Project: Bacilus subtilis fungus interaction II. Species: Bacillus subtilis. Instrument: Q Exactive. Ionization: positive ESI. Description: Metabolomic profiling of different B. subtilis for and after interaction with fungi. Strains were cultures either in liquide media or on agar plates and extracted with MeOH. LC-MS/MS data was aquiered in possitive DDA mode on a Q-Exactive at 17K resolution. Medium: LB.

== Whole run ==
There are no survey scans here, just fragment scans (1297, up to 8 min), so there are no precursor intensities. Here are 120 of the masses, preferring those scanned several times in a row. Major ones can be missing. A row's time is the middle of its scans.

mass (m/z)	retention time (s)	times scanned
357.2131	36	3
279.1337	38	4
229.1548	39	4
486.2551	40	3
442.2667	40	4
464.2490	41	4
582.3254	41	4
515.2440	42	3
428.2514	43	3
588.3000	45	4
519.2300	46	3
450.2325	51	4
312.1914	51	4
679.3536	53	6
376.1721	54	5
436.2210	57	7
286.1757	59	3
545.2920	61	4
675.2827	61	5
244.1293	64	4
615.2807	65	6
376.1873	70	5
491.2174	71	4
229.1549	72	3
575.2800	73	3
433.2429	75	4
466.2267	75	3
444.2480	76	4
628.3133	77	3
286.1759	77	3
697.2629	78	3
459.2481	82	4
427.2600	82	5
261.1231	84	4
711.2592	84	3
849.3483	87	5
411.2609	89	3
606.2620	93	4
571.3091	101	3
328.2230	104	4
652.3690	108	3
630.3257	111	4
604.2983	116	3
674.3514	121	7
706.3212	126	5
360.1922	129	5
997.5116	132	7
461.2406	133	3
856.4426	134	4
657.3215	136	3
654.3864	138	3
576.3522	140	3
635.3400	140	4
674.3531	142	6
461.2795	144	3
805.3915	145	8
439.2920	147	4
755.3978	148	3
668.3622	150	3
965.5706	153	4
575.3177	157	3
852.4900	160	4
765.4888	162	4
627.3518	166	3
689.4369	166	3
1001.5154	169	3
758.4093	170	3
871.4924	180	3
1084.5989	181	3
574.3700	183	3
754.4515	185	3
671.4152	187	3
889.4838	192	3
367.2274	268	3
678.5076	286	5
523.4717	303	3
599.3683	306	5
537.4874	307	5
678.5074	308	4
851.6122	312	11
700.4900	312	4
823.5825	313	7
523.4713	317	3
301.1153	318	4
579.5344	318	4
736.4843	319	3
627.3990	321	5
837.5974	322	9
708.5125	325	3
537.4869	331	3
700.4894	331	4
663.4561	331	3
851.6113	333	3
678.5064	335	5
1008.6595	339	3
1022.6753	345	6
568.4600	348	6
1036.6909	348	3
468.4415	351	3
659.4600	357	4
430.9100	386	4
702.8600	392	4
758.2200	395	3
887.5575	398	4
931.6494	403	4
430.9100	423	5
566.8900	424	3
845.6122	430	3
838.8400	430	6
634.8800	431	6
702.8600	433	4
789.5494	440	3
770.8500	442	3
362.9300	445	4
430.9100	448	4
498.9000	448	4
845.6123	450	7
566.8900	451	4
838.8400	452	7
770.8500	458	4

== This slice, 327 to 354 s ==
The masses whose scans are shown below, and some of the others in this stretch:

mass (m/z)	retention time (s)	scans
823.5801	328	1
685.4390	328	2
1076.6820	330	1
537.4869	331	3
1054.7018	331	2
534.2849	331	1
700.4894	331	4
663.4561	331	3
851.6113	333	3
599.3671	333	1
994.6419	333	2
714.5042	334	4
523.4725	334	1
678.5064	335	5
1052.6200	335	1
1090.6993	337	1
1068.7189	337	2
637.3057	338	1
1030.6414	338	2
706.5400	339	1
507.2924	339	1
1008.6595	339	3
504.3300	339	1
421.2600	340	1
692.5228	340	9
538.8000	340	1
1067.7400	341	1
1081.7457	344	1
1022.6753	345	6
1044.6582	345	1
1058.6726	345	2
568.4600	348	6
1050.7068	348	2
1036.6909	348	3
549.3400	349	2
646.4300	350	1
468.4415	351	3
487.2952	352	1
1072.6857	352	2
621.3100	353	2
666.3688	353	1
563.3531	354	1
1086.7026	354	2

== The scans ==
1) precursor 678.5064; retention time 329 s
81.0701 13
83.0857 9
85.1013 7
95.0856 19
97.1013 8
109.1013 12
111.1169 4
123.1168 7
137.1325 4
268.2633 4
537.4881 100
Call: Level 3: PE 31:0 | C36H72NO8P | [M+H]+.
Peak assignments:
  m/z 537.4881 C34H65O4+
  m/z 268.2633 C17H34NO+
  m/z 137.1325 C10H17+
  m/z 123.1168 C9H15+
  m/z 111.1169 C8H15+
  m/z 109.1013 C8H13+
  m/z 97.1013 C7H13+
  m/z 95.0856 C7H11+
  m/z 85.1013 C6H13+
  m/z 83.0857 C6H11+
  m/z 81.0701 C6H9+

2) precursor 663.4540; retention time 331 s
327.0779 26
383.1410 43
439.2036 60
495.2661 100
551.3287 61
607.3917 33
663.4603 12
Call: C42H63O4P, seen as [M+H]+. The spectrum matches Tris(2,4-di-tert-butylphenyl)phosphate, c1(OP(=O)(Oc2ccc(C(C)(C)C)cc2C(C)(C)C)Oc2ccc(C(C)(C)C)cc2C(C)(C)C)ccc(C(C)(C)C)cc1C(C)(C)C (MSI level 2). Stereochemistry is not determined.
Peak assignments:
  m/z 663.4603 precursor
  m/z 607.3917 C38H56O4P+
  m/z 551.3287 C34H48O4P+
  m/z 495.2661 C30H40O4P+
  m/z 439.2036 C26H32O4P+
  m/z 383.1410 C22H24O4P+

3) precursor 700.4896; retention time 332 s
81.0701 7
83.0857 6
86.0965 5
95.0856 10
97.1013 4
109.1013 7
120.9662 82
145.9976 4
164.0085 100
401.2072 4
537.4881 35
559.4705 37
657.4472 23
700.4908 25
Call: Elutes with scan 1, and together they fit one molecule, C36H72NO8P, as [M+H]+ there and [M+Na]+ here. The ion is then C36H72NNaO8P+.
Peak assignments:
  m/z 700.4908 precursor
  m/z 657.4472 C34H67NaO8P+
  m/z 559.4705 C34H64NaO4+
  m/z 164.0085 C2H8NNaO4P+
  m/z 109.1013 C8H13+
  m/z 95.0856 C7H11+
  m/z 86.0965 C5H12N+
  m/z 83.0857 C6H11+
  m/z 81.0701 C6H9+

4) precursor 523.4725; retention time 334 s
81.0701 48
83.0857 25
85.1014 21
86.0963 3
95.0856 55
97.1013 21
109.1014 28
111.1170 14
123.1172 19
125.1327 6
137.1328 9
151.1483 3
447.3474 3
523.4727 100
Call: Best ion formula, uncertain: C33H63O4+. (p = 0.66).
Peak assignments:
  m/z 523.4727 precursor
  m/z 151.1483 C11H19+
  m/z 137.1328 C10H17+
  m/z 125.1327 C9H17+
  m/z 123.1172 C9H15+
  m/z 111.1170 C8H15+
  m/z 109.1014 C8H13+
  m/z 97.1013 C7H13+
  m/z 95.0856 C7H11+
  m/z 85.1014 C6H13+
  m/z 83.0857 C6H11+
  m/z 81.0701 C6H9+

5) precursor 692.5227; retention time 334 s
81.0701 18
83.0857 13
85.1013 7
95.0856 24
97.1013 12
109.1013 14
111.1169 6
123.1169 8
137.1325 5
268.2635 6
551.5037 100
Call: phosphatidylethanolamine; PE 32:0; C37H74NO8P; [M+H]+.
Peak assignments:
  m/z 551.5037 C35H67O4+
  m/z 268.2635 C17H34NO+
  m/z 137.1325 C10H17+
  m/z 123.1169 C9H15+
  m/z 111.1169 C8H15+
  m/z 109.1013 C8H13+
  m/z 97.1013 C7H13+
  m/z 95.0856 C7H11+
  m/z 85.1013 C6H13+
  m/z 83.0857 C6H11+
  m/z 81.0701 C6H9+

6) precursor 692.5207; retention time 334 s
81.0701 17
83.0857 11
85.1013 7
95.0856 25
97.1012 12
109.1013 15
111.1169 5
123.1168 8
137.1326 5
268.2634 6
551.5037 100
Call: phosphatidylethanolamine; PE 32:0; C37H74NO8P; [M+H]+. Sum composition; the individual chains are not resolved.
Peak assignments:
  m/z 551.5037 C35H67O4+
  m/z 268.2634 C17H34NO+
  m/z 137.1326 C10H17+
  m/z 123.1168 C9H15+
  m/z 111.1169 C8H15+
  m/z 109.1013 C8H13+
  m/z 97.1012 C7H13+
  m/z 95.0856 C7H11+
  m/z 85.1013 C6H13+
  m/z 83.0857 C6H11+
  m/z 81.0701 C6H9+

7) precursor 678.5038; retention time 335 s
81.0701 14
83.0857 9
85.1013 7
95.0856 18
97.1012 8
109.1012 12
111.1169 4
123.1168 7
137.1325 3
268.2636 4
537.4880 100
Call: Level 3: PE 31:0 | C36H72NO8P | [M+H]+.
Peak assignments:
  m/z 537.4880 C34H65O4+
  m/z 268.2636 C17H34NO+
  m/z 123.1168 C9H15+
  m/z 111.1169 C8H15+
  m/z 109.1012 C8H13+
  m/z 97.1012 C7H13+
  m/z 95.0856 C7H11+
  m/z 85.1013 C6H13+
  m/z 83.0857 C6H11+
  m/z 81.0701 C6H9+

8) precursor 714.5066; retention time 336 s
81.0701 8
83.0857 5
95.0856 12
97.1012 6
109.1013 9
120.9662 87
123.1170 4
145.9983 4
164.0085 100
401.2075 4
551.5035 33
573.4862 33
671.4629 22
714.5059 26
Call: Likely formula C37H74NO8P ([M+Na]+, ion C37H74NNaO8P+). (p = 0.97). Likely class: Glycerophospholipids.
Peak assignments:
  m/z 714.5059 precursor
  m/z 671.4629 C35H69NaO8P+
  m/z 573.4862 C35H66NaO4+
  m/z 401.2075 C18H35NaO6P+
  m/z 164.0085 C2H8NNaO4P+
  m/z 109.1013 C8H13+
  m/z 97.1012 C7H13+
  m/z 95.0856 C7H11+
  m/z 83.0857 C6H11+
  m/z 81.0701 C6H9+

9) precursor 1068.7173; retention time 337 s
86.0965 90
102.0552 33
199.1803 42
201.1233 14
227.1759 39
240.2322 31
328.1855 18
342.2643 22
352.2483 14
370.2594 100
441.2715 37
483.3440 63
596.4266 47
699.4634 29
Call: Best ion formula, uncertain: C54H98N7O14+. This ion alone may not settle the call. (p = 0.63).
Peak assignments:
  m/z 352.2483 C20H34NO4+
  m/z 240.2322 C15H30NO+
  m/z 227.1759 C12H23N2O2+
  m/z 201.1233 C9H17N2O3+
  m/z 199.1803 C11H23N2O+
  m/z 102.0552 C4H8NO2+
  m/z 86.0965 C5H12N+

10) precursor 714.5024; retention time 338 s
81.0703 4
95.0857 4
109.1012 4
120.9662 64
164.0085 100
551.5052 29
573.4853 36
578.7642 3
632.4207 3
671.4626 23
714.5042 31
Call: PE 32:0, C37H74NO8P, [M+Na]+ (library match).
Peak assignments:
  m/z 714.5042 precursor
  m/z 671.4626 C35H69NaO8P+
  m/z 573.4853 C35H66NaO4+
  m/z 551.5052 C35H67O4+
  m/z 164.0085 C2H8NNaO4P+

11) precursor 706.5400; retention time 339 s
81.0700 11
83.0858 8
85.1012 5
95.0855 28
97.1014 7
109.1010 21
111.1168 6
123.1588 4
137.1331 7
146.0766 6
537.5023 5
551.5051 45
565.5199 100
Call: phosphatidylethanolamine; PE 33:0; C38H76NO8P; [M+H]+.
Peak assignments:
  m/z 565.5199 C36H69O4+
  m/z 551.5051 C35H67O4+
  m/z 137.1331 C10H17+
  m/z 111.1168 C8H15+
  m/z 109.1010 C8H13+
  m/z 97.1014 C7H13+
  m/z 95.0855 C7H11+
  m/z 85.1012 C6H13+
  m/z 83.0858 C6H11+
  m/z 81.0700 C6H9+

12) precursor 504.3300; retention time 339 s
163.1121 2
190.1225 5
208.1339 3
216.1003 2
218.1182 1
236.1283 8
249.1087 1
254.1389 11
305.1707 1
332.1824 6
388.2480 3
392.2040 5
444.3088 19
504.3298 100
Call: Best ion formula, uncertain: C27H47NNaO6+. (p = 0.61).
Peak assignments:
  m/z 504.3298 precursor
  m/z 444.3088 C25H43NNaO4+
  m/z 392.2040 C19H31NNaO6+
  m/z 332.1824 C17H27NNaO4+
  m/z 254.1389 C13H20NO4+
  m/z 236.1283 C13H18NO3+
  m/z 216.1003 C11H15NNaO2+
  m/z 208.1339 C12H18NO2+
  m/z 190.1225 C12H16NO+
  m/z 163.1121 C11H15O+

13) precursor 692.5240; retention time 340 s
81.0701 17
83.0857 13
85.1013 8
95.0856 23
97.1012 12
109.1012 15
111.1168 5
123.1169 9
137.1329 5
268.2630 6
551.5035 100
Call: Fragments are those of a phosphatidylethanolamine. Mass fits PE 32:0, C37H74NO8P, as [M+H]+.
Peak assignments:
  m/z 551.5035 C35H67O4+
  m/z 268.2630 C17H34NO+
  m/z 137.1329 C10H17+
  m/z 123.1169 C9H15+
  m/z 111.1168 C8H15+
  m/z 109.1012 C8H13+
  m/z 97.1012 C7H13+
  m/z 95.0856 C7H11+
  m/z 85.1013 C6H13+
  m/z 83.0857 C6H11+
  m/z 81.0701 C6H9+

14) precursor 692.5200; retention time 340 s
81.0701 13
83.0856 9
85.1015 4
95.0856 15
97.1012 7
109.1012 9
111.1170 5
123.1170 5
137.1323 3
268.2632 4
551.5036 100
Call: phosphatidylethanolamine; PE 32:0; C37H74NO8P; [M+H]+.
Peak assignments:
  m/z 551.5036 C35H67O4+
  m/z 123.1170 C9H15+
  m/z 111.1170 C8H15+
  m/z 109.1012 C8H13+
  m/z 97.1012 C7H13+
  m/z 95.0856 C7H11+
  m/z 83.0856 C6H11+
  m/z 81.0701 C6H9+

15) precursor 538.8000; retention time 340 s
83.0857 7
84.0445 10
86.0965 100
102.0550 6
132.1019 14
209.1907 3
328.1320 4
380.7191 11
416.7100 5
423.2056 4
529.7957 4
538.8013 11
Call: Small ions: 132.1019 C6H14NO2+, 102.0550 C4H8NO2+, 86.0965 C5H12N+, 84.0445 C4H6NO+, 83.0857 C6H11+. Commonly read as 86.0965 (leucine or isoleucine immonium), though other structures fit. No formula scored well. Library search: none.

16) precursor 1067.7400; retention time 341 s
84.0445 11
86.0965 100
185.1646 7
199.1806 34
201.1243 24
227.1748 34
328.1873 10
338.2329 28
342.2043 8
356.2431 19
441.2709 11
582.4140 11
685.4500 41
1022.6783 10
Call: [M+NH4]+ of C54H95N7O13: Surfactin D, CC(C)CCCCCCCCCCC1CC(=O)NC(CCC(=O)O)C(=O)NC(CC(C)C)C(=O)NC(CC(C)C)C(=O)NC(C(C)C)C(=O)NC(CC(=O)O)C(=O)NC(CC(C)C)C(=O)NC(CC(C)C)C(=O)O1, or an isomer much like it. (p = 0.95). Likely class: Peptidomimetics.
Peak assignments:
  m/z 1022.6783 C52H92N7O13+
  m/z 356.2431 C19H34NO5+
  m/z 342.2043 C17H24N7O+
  m/z 227.1748 C12H23N2O2+
  m/z 201.1243 C9H17N2O3+
  m/z 199.1806 C11H23N2O+
  m/z 185.1646 C10H21N2O+
  m/z 86.0965 C5H12N+
  m/z 84.0445 C4H6NO+

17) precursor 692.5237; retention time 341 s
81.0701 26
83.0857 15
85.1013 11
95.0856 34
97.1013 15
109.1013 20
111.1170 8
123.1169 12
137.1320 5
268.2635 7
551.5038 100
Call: [M+H]+ of PE 32:0, C37H74NO8P (rule-based lipid annotation).
Peak assignments:
  m/z 551.5038 C35H67O4+
  m/z 268.2635 C17H34NO+
  m/z 137.1320 C10H17+
  m/z 123.1169 C9H15+
  m/z 111.1170 C8H15+
  m/z 109.1013 C8H13+
  m/z 97.1013 C7H13+
  m/z 95.0856 C7H11+
  m/z 85.1013 C6H13+
  m/z 83.0857 C6H11+
  m/z 81.0701 C6H9+

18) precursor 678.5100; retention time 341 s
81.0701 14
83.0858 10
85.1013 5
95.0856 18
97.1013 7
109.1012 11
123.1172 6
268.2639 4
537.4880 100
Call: Level 3: PE 31:0 | C36H72NO8P | [M+H]+.
Peak assignments:
  m/z 537.4880 C34H65O4+
  m/z 268.2639 C17H34NO+
  m/z 123.1172 C9H15+
  m/z 109.1012 C8H13+
  m/z 97.1013 C7H13+
  m/z 95.0856 C7H11+
  m/z 85.1013 C6H13+
  m/z 83.0858 C6H11+
  m/z 81.0701 C6H9+

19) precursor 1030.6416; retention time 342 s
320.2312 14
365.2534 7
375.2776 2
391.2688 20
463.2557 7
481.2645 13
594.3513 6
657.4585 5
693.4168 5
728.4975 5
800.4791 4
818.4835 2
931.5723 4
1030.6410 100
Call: Level 3: related to the [M+Na]+ ion of Surfactin B, CC(C)CCCCCCCCC1CC(=O)NC(CCC(=O)O)C(=O)NC(CC(C)C)C(=O)NC(CC(C)C)C(=O)NC(C(C)C)C(=O)NC(CC(=O)O)C(=O)NC(CC(C)C)C(=O)NC(CC(C)C)C(=O)O1, with -CH2 (-14.0157 Da). Likely C51H89N7O13, observed as [M+Na]+. Likely change: one CH2 fewer (demethylated form or lower homolog). The link is tentative.
Peak assignments:
  m/z 1030.6410 precursor
  m/z 375.2776 C24H36N2Na+
  m/z 320.2312 C16H31N3NaO2+

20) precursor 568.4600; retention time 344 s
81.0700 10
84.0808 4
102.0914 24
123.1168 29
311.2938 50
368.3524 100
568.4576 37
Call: Likely formula C33H61NO6 ([M+H]+, ion C33H62NO6+). (p = 0.97). Likely class: Fatty Acyls.
Chance of each structure for C33H61NO6 [M+H]+:
  CCCCCCCCCCCCCCCCCC(=O)OCCN1C(C)(C)CC(OC(=O)CCC(=O)O)CC1(C)C (in silico) 22%
  other 78%
Peak assignments:
  m/z 568.4576 precursor
  m/z 368.3524 C23H46NO2+
  m/z 311.2938 C20H39O2+
  m/z 123.1168 C9H15+
  m/z 102.0914 C5H12NO+
  m/z 84.0808 C5H10N+
  m/z 81.0700 C6H9+

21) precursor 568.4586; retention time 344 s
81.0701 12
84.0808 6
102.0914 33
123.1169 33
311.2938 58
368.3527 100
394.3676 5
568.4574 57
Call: Likely formula C33H61NO6 ([M+H]+, ion C33H62NO6+). (p = 0.97). Likely class: Fatty Acyls.
Chance of each structure for C33H61NO6 [M+H]+:
  CCCCCCCCCCCCCCCCCC(=O)OCCN1C(C)(C)CC(OC(=O)CCC(=O)O)CC1(C)C (in silico) 22%
  other 78%
Peak assignments:
  m/z 568.4574 precursor
  m/z 394.3676 C25H48NO2+
  m/z 368.3527 C23H46NO2+
  m/z 311.2938 C20H39O2+
  m/z 123.1169 C9H15+
  m/z 102.0914 C5H12NO+
  m/z 84.0808 C5H10N+
  m/z 81.0701 C6H9+

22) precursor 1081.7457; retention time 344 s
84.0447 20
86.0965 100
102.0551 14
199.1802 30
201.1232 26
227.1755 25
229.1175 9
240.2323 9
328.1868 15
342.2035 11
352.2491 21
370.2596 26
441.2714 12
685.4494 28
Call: Likely formula C55H97N7O13 ([M+NH4]+, ion C55H101N8O13+). (p = 0.95). Likely class: Peptidomimetics.
Peak assignments:
  m/z 328.1868 C15H26N3O5+
  m/z 240.2323 C15H30NO+
  m/z 227.1755 C12H23N2O2+
  m/z 201.1232 C9H17N2O3+
  m/z 199.1802 C11H23N2O+
  m/z 102.0551 C4H8NO2+
  m/z 86.0965 C5H12N+
  m/z 84.0447 C4H6NO+

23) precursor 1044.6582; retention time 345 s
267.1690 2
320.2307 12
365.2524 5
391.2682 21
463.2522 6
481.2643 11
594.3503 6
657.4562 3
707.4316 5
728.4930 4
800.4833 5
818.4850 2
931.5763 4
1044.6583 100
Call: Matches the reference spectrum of Surfactin B. Formula C52H91N7O13, ion [M+Na]+, structure CC(C)CCCCCCCCC1CC(=O)NC(CCC(=O)O)C(=O)NC(CC(C)C)C(=O)NC(CC(C)C)C(=O)NC(C(C)C)C(=O)NC(CC(=O)O)C(=O)NC(CC(C)C)C(=O)NC(CC(C)C)C(=O)O1. Chain isomers are possible.
Peak assignments:
  m/z 1044.6583 precursor
  m/z 800.4833 C42H66N5O10+
  m/z 267.1690 C12H24N2NaO3+

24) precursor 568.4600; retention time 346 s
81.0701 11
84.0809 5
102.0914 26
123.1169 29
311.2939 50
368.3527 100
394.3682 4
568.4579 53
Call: Likely formula C33H61NO6 ([M+H]+, ion C33H62NO6+). (p = 0.97). Likely class: Fatty Acyls.
Chance of each structure for C33H61NO6 [M+H]+:
  CCCCCCCCCCCCCCCCCC(=O)OCCN1C(C)(C)CC(OC(=O)CCC(=O)O)CC1(C)C (in silico) 22%
  other 78%
Peak assignments:
  m/z 568.4579 precursor
  m/z 368.3527 C23H46NO2+
  m/z 311.2939 C20H39O2+
  m/z 123.1169 C9H15+
  m/z 102.0914 C5H12NO+
  m/z 84.0809 C5H10N+
  m/z 81.0701 C6H9+

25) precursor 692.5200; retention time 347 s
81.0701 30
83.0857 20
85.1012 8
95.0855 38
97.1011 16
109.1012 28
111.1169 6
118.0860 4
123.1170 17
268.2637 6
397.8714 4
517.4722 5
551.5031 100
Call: phosphatidylethanolamine; PE 32:0; C37H74NO8P; [M+H]+.
Peak assignments:
  m/z 551.5031 C35H67O4+
  m/z 268.2637 C17H34NO+
  m/z 123.1170 C9H15+
  m/z 118.0860 C5H12NO2+
  m/z 111.1169 C8H15+
  m/z 109.1012 C8H13+
  m/z 97.1011 C7H13+
  m/z 95.0855 C7H11+
  m/z 85.1012 C6H13+
  m/z 83.0857 C6H11+
  m/z 81.0701 C6H9+

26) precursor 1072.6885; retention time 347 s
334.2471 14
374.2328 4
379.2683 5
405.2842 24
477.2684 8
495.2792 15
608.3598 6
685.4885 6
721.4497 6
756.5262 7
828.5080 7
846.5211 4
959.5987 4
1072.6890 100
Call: [M+Na]+ of C54H95N7O13; a weak lead is CC(C)CCCCCCCCCCC1CC(O)=NC(CCC(=O)O)C(O)=NC(CC(C)C)C(O)=NC(CC(C)C)C(O)=NC(CC(C)C)C(O)=NC(CC(=O)O)C(O)=NC(CC(C)C)C(O)=NC(C(C)C)C(=O)O1 or something close to it. (p = 0.51). Likely class: Peptidomimetics.
Peak assignments:
  m/z 1072.6890 precursor
  m/z 959.5987 C51H83N4O13+
  m/z 334.2471 C17H33N3NaO2+

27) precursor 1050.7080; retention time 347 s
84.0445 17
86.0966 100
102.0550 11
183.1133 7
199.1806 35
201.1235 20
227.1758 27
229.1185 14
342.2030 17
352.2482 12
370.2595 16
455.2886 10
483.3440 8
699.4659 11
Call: Appears at about the same time as scan 26, and together they fit one molecule, C54H95N7O13, as [M+Na]+ there and [M+H]+ here. So this ion is probably C54H96N7O13+.
Chance of each structure for C54H95N7O13 [M+H]+:
  CC(C)CCCCCCCCCC1CC(=O)NC(CCC(=O)O)C(=O)NC(CC(C)C)C(=O)NC(CC(C)C)C(=O)NC(CC(C)C)C(=O)NC(CC(=O)O)C(=O)NC(CC(C)C)C(=O)NC(CC(C)C)C(=O)O1 (in silico) 19%
  [Ile4,7]Surfactin, CCCCCCCCCCCCC1CC(=O)NC(CCC(=O)O)C(=O)NC(CC(C)C)C(=O)NC(CC(C)C)C(=O)NC(C(C)CC)C(=O)NC(CC(=O)O)C(=O)NC(CC(C)C)C(=O)NC(C(C)CC)C(=O)O1 3%
  other 78%
Peak assignments:
  m/z 352.2482 C20H34NO4+
  m/z 229.1185 C10H17N2O4+
  m/z 227.1758 C12H23N2O2+
  m/z 201.1235 C9H17N2O3+
  m/z 199.1806 C11H23N2O+
  m/z 183.1133 C9H15N2O2+
  m/z 102.0550 C4H8NO2+
  m/z 86.0966 C5H12N+
  m/z 84.0445 C4H6NO+

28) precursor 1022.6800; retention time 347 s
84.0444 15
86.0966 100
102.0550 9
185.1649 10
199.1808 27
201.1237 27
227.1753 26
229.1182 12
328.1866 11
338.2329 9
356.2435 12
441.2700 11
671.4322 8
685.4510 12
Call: Appears at about the same time as scan 23, and together they fit one molecule, C52H91N7O13, as [M+Na]+ there and [M+H]+ here. C52H91N7O13, seen as [M+H]+. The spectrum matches Surfactin B, CC(C)CCCCCCCCC1CC(=O)NC(CCC(=O)O)C(=O)NC(CC(C)C)C(=O)NC(CC(C)C)C(=O)NC(C(C)C)C(=O)NC(CC(=O)O)C(=O)NC(CC(C)C)C(=O)NC(CC(C)C)C(=O)O1 (MSI level 2). The spectrum does not place double bonds or branches.
Peak assignments:
  m/z 328.1866 C15H26N3O5+
  m/z 229.1182 C10H17N2O4+
  m/z 227.1753 C12H23N2O2+
  m/z 201.1237 C9H17N2O3+
  m/z 199.1808 C11H23N2O+
  m/z 185.1649 C10H21N2O+
  m/z 102.0550 C4H8NO2+
  m/z 86.0966 C5H12N+
  m/z 84.0444 C4H6NO+

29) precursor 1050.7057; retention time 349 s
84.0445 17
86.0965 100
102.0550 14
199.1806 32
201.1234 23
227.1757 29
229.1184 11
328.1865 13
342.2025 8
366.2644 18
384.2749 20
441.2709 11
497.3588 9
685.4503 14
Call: Elutes with scan 26, and together they fit one molecule, C54H95N7O13, as [M+Na]+ there and [M+H]+ here. The ion is then C54H96N7O13+.
Chance of each structure for C54H95N7O13 [M+H]+:
  CC(C)CCCCCCCCCC1CC(=O)NC(CCC(=O)O)C(=O)NC(CC(C)C)C(=O)NC(CC(C)C)C(=O)NC(CC(C)C)C(=O)NC(CC(=O)O)C(=O)NC(CC(C)C)C(=O)NC(CC(C)C)C(=O)O1 (in silico) 19%
  [Ile4,7]Surfactin, CCCCCCCCCCCCC1CC(=O)NC(CCC(=O)O)C(=O)NC(CC(C)C)C(=O)NC(CC(C)C)C(=O)NC(C(C)CC)C(=O)NC(CC(=O)O)C(=O)NC(CC(C)C)C(=O)NC(C(C)CC)C(=O)O1 3%
  other 78%
Peak assignments:
  m/z 328.1865 C15H26N3O5+
  m/z 229.1184 C10H17N2O4+
  m/z 227.1757 C12H23N2O2+
  m/z 201.1234 C9H17N2O3+
  m/z 199.1806 C11H23N2O+
  m/z 102.0550 C4H8NO2+
  m/z 86.0965 C5H12N+
  m/z 84.0445 C4H6NO+

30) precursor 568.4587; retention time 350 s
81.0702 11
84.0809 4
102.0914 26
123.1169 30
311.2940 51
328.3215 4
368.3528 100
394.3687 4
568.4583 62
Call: Likely formula C33H61NO6 ([M+H]+, ion C33H62NO6+). (p = 0.97).
Chance of each structure for C33H61NO6 [M+H]+:
  CCCCCCCCCCCCCCCCCC(=O)OCCN1C(C)(C)CC(OC(=O)CCC(=O)O)CC1(C)C (in silico) 22%
  other 78%
Peak assignments:
  m/z 568.4583 precursor
  m/z 368.3528 C23H46NO2+
  m/z 328.3215 C20H42NO2+
  m/z 311.2940 C20H39O2+
  m/z 123.1169 C9H15+
  m/z 102.0914 C5H12NO+
  m/z 84.0809 C5H10N+
  m/z 81.0702 C6H9+

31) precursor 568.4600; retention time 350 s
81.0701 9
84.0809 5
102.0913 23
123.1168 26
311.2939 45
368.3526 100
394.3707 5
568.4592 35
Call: Likely formula C33H61NO6 ([M+H]+, ion C33H62NO6+). (p = 0.97). Likely class: Fatty Acyls.
Chance of each structure for C33H61NO6 [M+H]+:
  CCCCCCCCCCCCCCCCCC(=O)OCCN1C(C)(C)CC(OC(=O)CCC(=O)O)CC1(C)C (in silico) 22%
  other 78%
Peak assignments:
  m/z 568.4592 precursor
  m/z 368.3526 C23H46NO2+
  m/z 311.2939 C20H39O2+
  m/z 123.1168 C9H15+
  m/z 102.0913 C5H12NO+
  m/z 84.0809 C5H10N+
  m/z 81.0701 C6H9+

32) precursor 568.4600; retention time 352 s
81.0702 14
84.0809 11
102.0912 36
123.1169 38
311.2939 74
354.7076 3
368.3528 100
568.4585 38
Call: Likely formula C33H61NO6 ([M+H]+, ion C33H62NO6+). (p = 0.97).
Chance of each structure for C33H61NO6 [M+H]+:
  CCCCCCCCCCCCCCCCCC(=O)OCCN1C(C)(C)CC(OC(=O)CCC(=O)O)CC1(C)C (in silico) 22%
  other 78%
Peak assignments:
  m/z 568.4585 precursor
  m/z 368.3528 C23H46NO2+
  m/z 311.2939 C20H39O2+
  m/z 123.1169 C9H15+
  m/z 102.0912 C5H12NO+
  m/z 84.0809 C5H10N+
  m/z 81.0702 C6H9+

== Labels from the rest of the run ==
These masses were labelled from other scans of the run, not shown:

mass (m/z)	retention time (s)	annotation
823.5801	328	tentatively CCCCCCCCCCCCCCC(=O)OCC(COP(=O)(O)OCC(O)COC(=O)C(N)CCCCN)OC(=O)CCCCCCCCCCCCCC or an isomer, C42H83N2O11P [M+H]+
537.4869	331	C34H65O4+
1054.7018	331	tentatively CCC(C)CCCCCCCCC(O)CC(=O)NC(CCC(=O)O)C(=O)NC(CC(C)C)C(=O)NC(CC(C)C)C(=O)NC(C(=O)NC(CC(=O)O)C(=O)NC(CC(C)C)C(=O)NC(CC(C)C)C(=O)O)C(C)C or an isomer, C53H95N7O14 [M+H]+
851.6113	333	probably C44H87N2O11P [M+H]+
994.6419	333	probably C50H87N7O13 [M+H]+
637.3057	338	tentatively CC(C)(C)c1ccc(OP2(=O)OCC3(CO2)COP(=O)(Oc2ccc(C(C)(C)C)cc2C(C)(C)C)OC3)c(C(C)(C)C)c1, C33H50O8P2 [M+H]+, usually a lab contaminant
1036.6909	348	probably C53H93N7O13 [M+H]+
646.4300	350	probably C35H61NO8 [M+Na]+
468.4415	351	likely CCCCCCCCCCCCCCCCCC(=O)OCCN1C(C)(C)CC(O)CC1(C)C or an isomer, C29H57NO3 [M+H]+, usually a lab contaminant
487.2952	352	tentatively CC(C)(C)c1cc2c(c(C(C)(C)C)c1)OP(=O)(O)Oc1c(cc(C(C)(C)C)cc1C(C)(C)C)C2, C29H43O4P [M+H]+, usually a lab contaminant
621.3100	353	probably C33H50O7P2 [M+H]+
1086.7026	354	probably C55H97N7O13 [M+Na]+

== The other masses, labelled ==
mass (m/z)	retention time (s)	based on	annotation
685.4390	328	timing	probably [M+Na]+ of the molecule that gives 663.4561 (putatively Tris(2,4-di-tert-butylphenyl)phosphate), usually a lab contaminant
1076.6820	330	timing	probably [M+Na]+ of the molecule that gives 1054.7018 (C53H95N7O14)
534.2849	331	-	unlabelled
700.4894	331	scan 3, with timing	probably [M+Na]+ of the molecule that gives 678.5064 (PE 31:0)
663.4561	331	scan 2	putatively Tris(2,4-di-tert-butylphenyl)phosphate, C42H63O4P [M+H]+, usually a lab contaminant
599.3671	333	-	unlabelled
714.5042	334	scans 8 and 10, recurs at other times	putatively PE 32:0, C37H74NO8P [M+Na]+ (perhaps background, or a peak's tail)
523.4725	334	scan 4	tentatively C33H63O4+
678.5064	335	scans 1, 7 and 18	PE 31:0, C36H72NO8P [M+H]+
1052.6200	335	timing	probably [M+2Na-H]+ of the molecule that gives 1030.6414 (C51H89N7O13)
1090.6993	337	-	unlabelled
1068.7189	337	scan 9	tentatively C54H98N7O14+
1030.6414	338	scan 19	probably C51H89N7O13 [M+Na]+
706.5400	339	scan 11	PE 33:0, C38H76NO8P [M+H]+
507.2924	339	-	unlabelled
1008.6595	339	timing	probably [M+H]+ of the molecule that gives 1030.6414 (C51H89N7O13)
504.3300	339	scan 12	tentatively C27H47NNaO6+
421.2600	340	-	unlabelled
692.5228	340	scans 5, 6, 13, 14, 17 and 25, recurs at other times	PE 32:0, C37H74NO8P [M+H]+ (perhaps background, or a peak's tail)
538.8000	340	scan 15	unlabelled
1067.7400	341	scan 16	Surfactin D or an isomer, C54H95N7O13 [M+NH4]+
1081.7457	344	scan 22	probably C55H97N7O13 [M+NH4]+
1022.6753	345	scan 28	putatively Surfactin B or an isomer, C52H91N7O13 [M+H]+
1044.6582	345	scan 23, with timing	probably [M+Na]+ of the molecule that gives 1022.6753 (putatively Surfactin B or an isomer)
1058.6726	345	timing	probably [M+Na]+ of the molecule that gives 1036.6909 (C53H93N7O13)
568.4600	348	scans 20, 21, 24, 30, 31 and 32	probably C33H61NO6 [M+H]+
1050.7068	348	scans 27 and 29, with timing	probably [M+H]+ of the molecule that gives 1072.6857 (C54H95N7O13)
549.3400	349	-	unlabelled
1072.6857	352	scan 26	tentatively CC(C)CCCCCCCCCCC1CC(O)=NC(CCC(=O)O)C(O)=NC(CC(C)C)C(O)=NC(CC(C)C)C(O)=NC(CC(C)C)C(O)=NC(CC(=O)O)C(O)=NC(CC(C)C)C(O)=NC(C(C)C)C(=O)O1 or an isomer, C54H95N7O13 [M+Na]+
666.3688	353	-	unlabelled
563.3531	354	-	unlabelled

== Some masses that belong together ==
- At 331 s, 2 masses probably come from one molecule, tentatively CCC(C)CCCCCCCCC(O)CC(=O)NC(CCC(=O)O)C(=O)NC(CC(C)C)C(=O)NC(CC(C)C)C(=O)NC(C(=O)NC(CC(=O)O)C(=O)NC(CC(C)C)C(=O)NC(CC(C)C)C(=O)O)C(C)C or an isomer (C53H95N7O14): 1054.7018 [M+H]+ and 1076.6820 [M+Na]+.
- At 331 s, 2 masses probably come from one molecule, putatively Tris(2,4-di-tert-butylphenyl)phosphate (C42H63O4P), usually a lab contaminant: 663.4561 [M+H]+ and 685.4390 [M+Na]+.
- At 335 s, 2 masses probably come from one molecule, PE 31:0 (C36H72NO8P): 678.5064 [M+H]+ and 700.4894 [M+Na]+.
- At 338 s, 3 masses probably come from one molecule, C51H89N7O13: 1030.6414 [M+Na]+, 1008.6595 [M+H]+ and 1052.6200 [M+2Na-H]+.
- At 345 s, 2 masses probably come from one molecule, putatively Surfactin B or an isomer (C52H91N7O13): 1022.6753 [M+H]+ and 1044.6582 [M+Na]+.
- At 348 s, 2 masses probably come from one molecule, C53H93N7O13: 1036.6909 [M+H]+ and 1058.6726 [M+Na]+.
- At 352 s, 2 masses probably come from one molecule, tentatively CC(C)CCCCCCCCCCC1CC(O)=NC(CCC(=O)O)C(O)=NC(CC(C)C)C(O)=NC(CC(C)C)C(O)=NC(CC(C)C)C(O)=NC(CC(=O)O)C(O)=NC(CC(C)C)C(O)=NC(C(C)C)C(=O)O1 or an isomer (C54H95N7O13): 1072.6857 [M+Na]+ and 1050.7068 [M+H]+.